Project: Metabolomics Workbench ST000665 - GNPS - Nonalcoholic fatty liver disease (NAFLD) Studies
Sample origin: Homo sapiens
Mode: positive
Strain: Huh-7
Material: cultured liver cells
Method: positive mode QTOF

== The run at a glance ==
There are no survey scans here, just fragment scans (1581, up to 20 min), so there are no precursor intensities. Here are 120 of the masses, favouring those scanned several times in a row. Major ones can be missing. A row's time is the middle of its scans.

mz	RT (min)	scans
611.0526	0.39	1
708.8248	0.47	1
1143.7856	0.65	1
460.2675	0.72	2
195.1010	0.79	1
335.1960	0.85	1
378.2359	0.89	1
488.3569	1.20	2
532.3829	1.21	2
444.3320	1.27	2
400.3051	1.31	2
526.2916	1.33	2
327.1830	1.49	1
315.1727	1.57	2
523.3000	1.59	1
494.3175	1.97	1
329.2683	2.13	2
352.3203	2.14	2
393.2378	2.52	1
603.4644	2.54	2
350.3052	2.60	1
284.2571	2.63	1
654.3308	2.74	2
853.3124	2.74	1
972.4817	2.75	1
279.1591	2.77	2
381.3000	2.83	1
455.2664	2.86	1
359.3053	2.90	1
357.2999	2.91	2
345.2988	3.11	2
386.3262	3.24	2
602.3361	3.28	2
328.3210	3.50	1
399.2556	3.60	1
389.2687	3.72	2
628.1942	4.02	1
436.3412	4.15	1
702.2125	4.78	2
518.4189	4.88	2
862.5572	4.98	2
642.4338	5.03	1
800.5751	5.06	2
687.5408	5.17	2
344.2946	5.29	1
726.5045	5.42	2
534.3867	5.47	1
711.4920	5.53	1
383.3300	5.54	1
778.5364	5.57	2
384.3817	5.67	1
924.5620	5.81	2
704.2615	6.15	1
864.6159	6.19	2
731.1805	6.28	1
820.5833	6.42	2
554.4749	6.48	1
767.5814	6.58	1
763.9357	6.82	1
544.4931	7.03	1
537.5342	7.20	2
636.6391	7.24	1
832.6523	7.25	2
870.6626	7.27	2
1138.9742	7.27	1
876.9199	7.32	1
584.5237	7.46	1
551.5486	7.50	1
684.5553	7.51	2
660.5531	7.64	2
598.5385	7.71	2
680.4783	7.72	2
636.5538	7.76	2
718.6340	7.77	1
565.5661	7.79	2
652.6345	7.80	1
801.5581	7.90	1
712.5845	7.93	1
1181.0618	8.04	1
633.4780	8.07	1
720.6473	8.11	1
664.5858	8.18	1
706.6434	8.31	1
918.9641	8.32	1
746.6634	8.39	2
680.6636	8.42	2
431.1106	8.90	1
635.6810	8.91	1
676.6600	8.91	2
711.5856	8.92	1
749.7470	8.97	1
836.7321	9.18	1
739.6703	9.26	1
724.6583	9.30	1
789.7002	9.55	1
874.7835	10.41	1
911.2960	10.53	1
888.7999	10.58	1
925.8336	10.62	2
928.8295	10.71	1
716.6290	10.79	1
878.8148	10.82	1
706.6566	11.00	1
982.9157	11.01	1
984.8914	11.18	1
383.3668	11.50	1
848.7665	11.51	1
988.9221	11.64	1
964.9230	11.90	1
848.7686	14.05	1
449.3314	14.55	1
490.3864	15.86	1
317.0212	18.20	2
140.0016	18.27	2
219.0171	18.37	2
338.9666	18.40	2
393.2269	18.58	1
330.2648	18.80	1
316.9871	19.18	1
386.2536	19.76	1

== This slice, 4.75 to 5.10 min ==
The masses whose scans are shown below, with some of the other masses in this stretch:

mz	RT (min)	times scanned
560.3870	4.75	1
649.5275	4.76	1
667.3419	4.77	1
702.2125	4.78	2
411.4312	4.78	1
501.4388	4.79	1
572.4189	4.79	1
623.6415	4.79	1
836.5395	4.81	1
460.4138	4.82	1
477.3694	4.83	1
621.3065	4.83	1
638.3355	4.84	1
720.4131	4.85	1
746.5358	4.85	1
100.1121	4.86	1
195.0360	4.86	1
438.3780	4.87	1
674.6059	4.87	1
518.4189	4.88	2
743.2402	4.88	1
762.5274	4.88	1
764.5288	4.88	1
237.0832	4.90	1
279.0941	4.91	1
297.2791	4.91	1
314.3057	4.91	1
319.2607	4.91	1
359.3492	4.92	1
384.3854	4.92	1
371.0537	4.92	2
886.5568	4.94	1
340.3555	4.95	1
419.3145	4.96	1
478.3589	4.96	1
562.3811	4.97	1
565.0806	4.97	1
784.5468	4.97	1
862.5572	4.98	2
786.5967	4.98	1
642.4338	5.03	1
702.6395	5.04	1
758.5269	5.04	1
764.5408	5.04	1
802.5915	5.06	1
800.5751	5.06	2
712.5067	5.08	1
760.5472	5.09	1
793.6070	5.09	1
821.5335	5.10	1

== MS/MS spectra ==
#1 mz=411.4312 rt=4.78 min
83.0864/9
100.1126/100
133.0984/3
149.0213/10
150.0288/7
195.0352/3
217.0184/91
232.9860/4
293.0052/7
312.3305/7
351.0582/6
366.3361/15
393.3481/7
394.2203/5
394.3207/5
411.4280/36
Low-mass fragments fit 100.1126 C6H14N+, 83.0864 C6H11+. No formula scored well. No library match.

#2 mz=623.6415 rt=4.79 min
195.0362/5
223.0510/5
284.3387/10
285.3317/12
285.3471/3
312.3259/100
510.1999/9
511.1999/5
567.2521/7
Ion formula probably C40H83N2O2+. Confidence 0.70.
Assigned peaks:
  312.3259 C20H42NO+

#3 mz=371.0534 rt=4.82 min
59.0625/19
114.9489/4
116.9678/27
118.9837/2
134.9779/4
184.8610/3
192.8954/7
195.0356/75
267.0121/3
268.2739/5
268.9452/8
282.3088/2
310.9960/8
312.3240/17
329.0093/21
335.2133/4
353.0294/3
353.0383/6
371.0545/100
Likely metal adduct ion. Confidence 0.78.

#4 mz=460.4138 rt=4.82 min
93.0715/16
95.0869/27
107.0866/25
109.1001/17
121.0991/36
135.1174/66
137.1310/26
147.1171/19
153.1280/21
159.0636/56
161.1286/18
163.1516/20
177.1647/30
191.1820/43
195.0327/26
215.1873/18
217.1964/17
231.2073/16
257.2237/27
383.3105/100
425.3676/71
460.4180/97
The ion is C30H54NO2+. This scan alone may not settle the call.

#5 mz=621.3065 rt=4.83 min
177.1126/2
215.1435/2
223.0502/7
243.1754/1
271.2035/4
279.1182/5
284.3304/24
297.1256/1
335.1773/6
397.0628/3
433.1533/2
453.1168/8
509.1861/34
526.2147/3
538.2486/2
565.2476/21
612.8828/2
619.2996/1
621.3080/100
Ion C33H51O7P2+, likely [M+H]+ of C33H50O7P2; structure open. Confidence 0.89. Class: Benzene and substituted derivatives.
Assigned peaks:
  215.1435 C15H19O+
  223.0502 C4H17O6P2+
  279.1182 C22H15+
  335.1773 C19H28O3P+
  397.0628 C17H19O7P2+
  433.1533 C19H31O7P2+
  509.1861 C25H35O7P2+
  565.2476 C29H43O7P2+ (C4H8 lost)
  621.3080 C33H51O7P2+ precursor

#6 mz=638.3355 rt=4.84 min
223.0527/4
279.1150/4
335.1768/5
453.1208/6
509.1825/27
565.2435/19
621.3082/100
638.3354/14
Elutes with scan 5, and the two masses fit one molecule, C33H50O7P2, as [M+H]+ there and [M+NH4]+ here. The ion is then C33H54NO7P2+.
Ranked candidates for C33H50O7P2 [M+NH4]+:
  CC(C)(C)c1ccc(OP2OCC3(CO2)COP(=O)(Oc2ccc(C(C)(C)C)cc2C(C)(C)C)OC3)c(C(C)(C)C)c1: 39%
  not listed: 61%
Assigned peaks:
  279.1150 C15H20O3P+
  453.1208 C21H27O7P2+
  509.1825 C25H35O7P2+
  621.3082 C33H51O7P2+ (NH3 lost)
  638.3354 C33H54NO7P2+ precursor

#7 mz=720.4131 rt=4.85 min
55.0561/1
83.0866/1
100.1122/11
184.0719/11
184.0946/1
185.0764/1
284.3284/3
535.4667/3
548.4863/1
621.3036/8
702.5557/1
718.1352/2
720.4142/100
Low-mass fragments fit 100.1122 C6H14N+, 83.0866 C6H11+. No formula scored well. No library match.

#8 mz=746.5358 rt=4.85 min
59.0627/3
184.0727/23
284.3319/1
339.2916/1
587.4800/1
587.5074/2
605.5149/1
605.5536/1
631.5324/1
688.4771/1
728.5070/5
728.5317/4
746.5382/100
A weak lead: PC 32:2;O, C40H76NO9P, [M+H]+. Confidence 0.68.
Assigned peaks:
  184.0727 C5H15NO4P+
  587.4800 C34H68O5P+
  587.5074 C38H67O4+
  605.5149 C38H69O5+
  746.5382 C40H77NO9P+ precursor

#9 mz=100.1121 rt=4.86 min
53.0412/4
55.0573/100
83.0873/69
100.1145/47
The ion is C6H14N+.

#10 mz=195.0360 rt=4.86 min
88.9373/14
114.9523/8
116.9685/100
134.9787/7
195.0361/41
Likely inorganic or metal-containing ion. Confidence 0.80.

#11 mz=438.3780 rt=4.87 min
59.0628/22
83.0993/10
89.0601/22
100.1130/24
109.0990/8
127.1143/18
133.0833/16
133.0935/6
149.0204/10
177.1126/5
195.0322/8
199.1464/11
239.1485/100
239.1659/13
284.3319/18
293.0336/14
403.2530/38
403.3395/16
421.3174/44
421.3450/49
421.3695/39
Low-mass fragments fit 100.1130 C6H14N+, 89.0601 C4H9O2+. Often a marker: 89.0601 (polyethylene glycol unit); isomers are possible. No formula scored well. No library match.

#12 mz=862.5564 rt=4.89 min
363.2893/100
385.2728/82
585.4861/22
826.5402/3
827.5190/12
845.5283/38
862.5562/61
Ion formula probably C48H81NO10P+.
Assigned peaks:
  363.2893 C23H39O3+
  585.4861 C38H65O4+
  827.5190 C48H76O9P+ (H2O + NH3 lost)
  845.5283 C48H78O10P+ (NH3 lost)
  862.5562 C48H81NO10P+ precursor

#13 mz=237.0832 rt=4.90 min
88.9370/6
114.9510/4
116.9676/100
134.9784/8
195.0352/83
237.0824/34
Likely inorganic or metal-containing ion. Confidence 0.93.

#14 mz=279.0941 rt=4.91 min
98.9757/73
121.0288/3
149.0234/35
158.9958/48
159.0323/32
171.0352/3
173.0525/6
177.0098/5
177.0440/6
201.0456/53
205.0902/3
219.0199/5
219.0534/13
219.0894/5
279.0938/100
The ion is C18H16OP+. Much of the strong signal is not assigned to this ion.

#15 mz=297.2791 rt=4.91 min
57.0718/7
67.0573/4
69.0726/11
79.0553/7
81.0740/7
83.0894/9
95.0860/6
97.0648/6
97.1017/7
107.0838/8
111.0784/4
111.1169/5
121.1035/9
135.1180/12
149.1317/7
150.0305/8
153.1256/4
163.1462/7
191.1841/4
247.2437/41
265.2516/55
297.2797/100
The ion is C19H37O2+. Confidence 0.93. Class: Fatty Acyls.
Assigned peaks:
  79.0553 C6H7+
  95.0860 C7H11+
  97.0648 C6H9O+
  97.1017 C7H13+
  111.1169 C8H15+
  149.1317 C11H17+
  247.2437 C18H31+
  265.2516 C18H33O+ (CH4O lost)
  297.2797 C19H37O2+ precursor

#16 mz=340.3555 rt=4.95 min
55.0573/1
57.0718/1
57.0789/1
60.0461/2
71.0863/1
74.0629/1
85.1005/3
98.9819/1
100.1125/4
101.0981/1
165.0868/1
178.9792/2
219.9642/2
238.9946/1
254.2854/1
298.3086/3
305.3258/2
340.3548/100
Neutral losses: C3H6 to 298.3086. Low-mass fragments fit 100.1125 C6H14N+, 85.1005 C6H13+, 71.0863 C5H11+. No formula scored well. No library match.

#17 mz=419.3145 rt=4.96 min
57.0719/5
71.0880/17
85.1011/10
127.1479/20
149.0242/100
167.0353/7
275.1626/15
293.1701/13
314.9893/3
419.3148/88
Ion formula probably C26H43O4+. This spectrum alone may not be enough to confirm it. Confidence 0.58.
Ranked candidates for C26H42O4 [M+H]+:
  Diisononyl phthalate, CC(C)CCCCCCOC(=O)c1ccccc1C(=O)OCCCCCCC(C)C: 21%
  Bis(3,5,5-trimethylhexyl) phthalate, CC(CCOC(=O)c1ccccc1C(=O)OCCC(C)CC(C)(C)C)CC(C)(C)C: 5%
  not listed: 74%
Assigned peaks:
  85.1011 C6H13+
  127.1479 C9H19+
  149.0242 C8H5O3+
  419.3148 C26H43O4+ precursor

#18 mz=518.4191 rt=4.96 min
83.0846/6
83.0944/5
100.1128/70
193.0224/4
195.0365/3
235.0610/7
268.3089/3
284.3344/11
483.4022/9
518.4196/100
Low-mass fragments fit 100.1128 C6H14N+, 83.0846 C6H11+. No formula scored well. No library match.

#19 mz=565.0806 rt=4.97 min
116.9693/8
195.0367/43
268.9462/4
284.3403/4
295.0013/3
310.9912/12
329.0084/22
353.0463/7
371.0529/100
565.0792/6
Formula candidates: C16H27N2O16P2+ 0.25. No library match.

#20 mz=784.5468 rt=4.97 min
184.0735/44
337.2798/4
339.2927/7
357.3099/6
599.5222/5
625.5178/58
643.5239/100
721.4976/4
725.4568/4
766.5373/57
Ion formula probably C43H79NO9P+. Confidence 0.87. Class: Glycerophospholipids.
Assigned peaks:
  184.0735 C5H15NO4P+
  599.5222 C36H71O6+
  643.5239 C41H72O3P+
  766.5373 C43H77NO8P+ (H2O lost)

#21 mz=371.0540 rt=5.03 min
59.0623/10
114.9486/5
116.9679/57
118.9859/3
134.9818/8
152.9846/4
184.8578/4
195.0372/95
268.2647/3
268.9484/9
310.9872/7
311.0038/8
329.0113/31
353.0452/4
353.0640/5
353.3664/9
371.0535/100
Likely metal adduct ion. Confidence 0.78.

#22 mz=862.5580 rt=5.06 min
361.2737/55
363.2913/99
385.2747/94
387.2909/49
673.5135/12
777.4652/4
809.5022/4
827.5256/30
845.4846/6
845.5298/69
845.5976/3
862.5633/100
Ion C48H81NO10P+, likely [M+NH4]+ of C48H77O10P; structure open. Confidence 0.96. Class: Glycerophospholipids.
Assigned peaks:
  361.2737 C23H37O3+
  363.2913 C23H39O3+
  385.2747 C25H37O3+
  387.2909 C25H39O3+
  827.5256 C48H76O9P+ (H2O + NH3 lost)
  845.5298 C48H78O10P+ (NH3 lost)
  862.5633 C48H81NO10P+ precursor

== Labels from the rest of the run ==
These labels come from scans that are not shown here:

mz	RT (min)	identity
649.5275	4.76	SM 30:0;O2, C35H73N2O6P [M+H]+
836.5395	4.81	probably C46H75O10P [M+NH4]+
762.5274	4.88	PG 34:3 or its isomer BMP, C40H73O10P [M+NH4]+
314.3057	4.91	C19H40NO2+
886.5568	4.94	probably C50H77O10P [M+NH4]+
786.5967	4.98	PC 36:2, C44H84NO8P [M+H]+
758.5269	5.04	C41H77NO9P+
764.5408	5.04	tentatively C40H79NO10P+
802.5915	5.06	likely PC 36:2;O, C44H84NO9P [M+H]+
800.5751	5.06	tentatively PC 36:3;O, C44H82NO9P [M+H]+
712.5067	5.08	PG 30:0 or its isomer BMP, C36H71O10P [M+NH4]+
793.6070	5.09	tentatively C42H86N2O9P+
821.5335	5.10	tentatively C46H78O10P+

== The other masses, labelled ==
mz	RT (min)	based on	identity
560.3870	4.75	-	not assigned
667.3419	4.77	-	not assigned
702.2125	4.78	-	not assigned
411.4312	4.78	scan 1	not assigned
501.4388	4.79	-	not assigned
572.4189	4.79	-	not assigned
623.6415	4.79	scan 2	tentatively C40H83N2O2+
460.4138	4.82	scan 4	probably C30H54NO2+
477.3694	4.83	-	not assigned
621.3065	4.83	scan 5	probably C33H50O7P2 [M+H]+
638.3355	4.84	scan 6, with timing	probably [M+NH4]+ of the molecule that gives 621.3065 (C33H50O7P2)
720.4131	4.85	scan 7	not assigned
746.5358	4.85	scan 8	tentatively PC 32:2;O, C40H76NO9P [M+H]+
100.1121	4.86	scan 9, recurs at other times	probably C6H14N+ (perhaps background, or a peak's tail)
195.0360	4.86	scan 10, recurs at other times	probably an inorganic or metal-containing ion (perhaps background, or a peak's tail)
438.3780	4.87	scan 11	not assigned
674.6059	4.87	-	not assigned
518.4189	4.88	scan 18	not assigned
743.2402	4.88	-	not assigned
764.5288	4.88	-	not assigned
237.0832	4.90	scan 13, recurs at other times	probably an inorganic or metal-containing ion (perhaps background, or a peak's tail)
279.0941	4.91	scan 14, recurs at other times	probably C18H16OP+ (the spectrum may be mixed) (perhaps background, or a peak's tail)
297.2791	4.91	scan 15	C19H37O2+
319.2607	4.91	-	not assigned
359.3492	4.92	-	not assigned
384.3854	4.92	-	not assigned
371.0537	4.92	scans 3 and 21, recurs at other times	probably a metal adduct ion (perhaps background, or a peak's tail)
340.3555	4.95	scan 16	not assigned
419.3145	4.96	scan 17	tentatively C26H43O4+
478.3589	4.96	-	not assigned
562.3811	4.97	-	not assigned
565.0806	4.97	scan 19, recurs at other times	not assigned (perhaps background, or a peak's tail)
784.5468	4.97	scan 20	tentatively C43H79NO9P+
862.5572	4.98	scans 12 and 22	probably C48H77O10P [M+NH4]+
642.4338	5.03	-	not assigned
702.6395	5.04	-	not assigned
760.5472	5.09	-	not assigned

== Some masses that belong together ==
- At 4.83 min, 2 masses probably come from one molecule, C33H50O7P2: 621.3065 [M+H]+ and 638.3355 [M+NH4]+.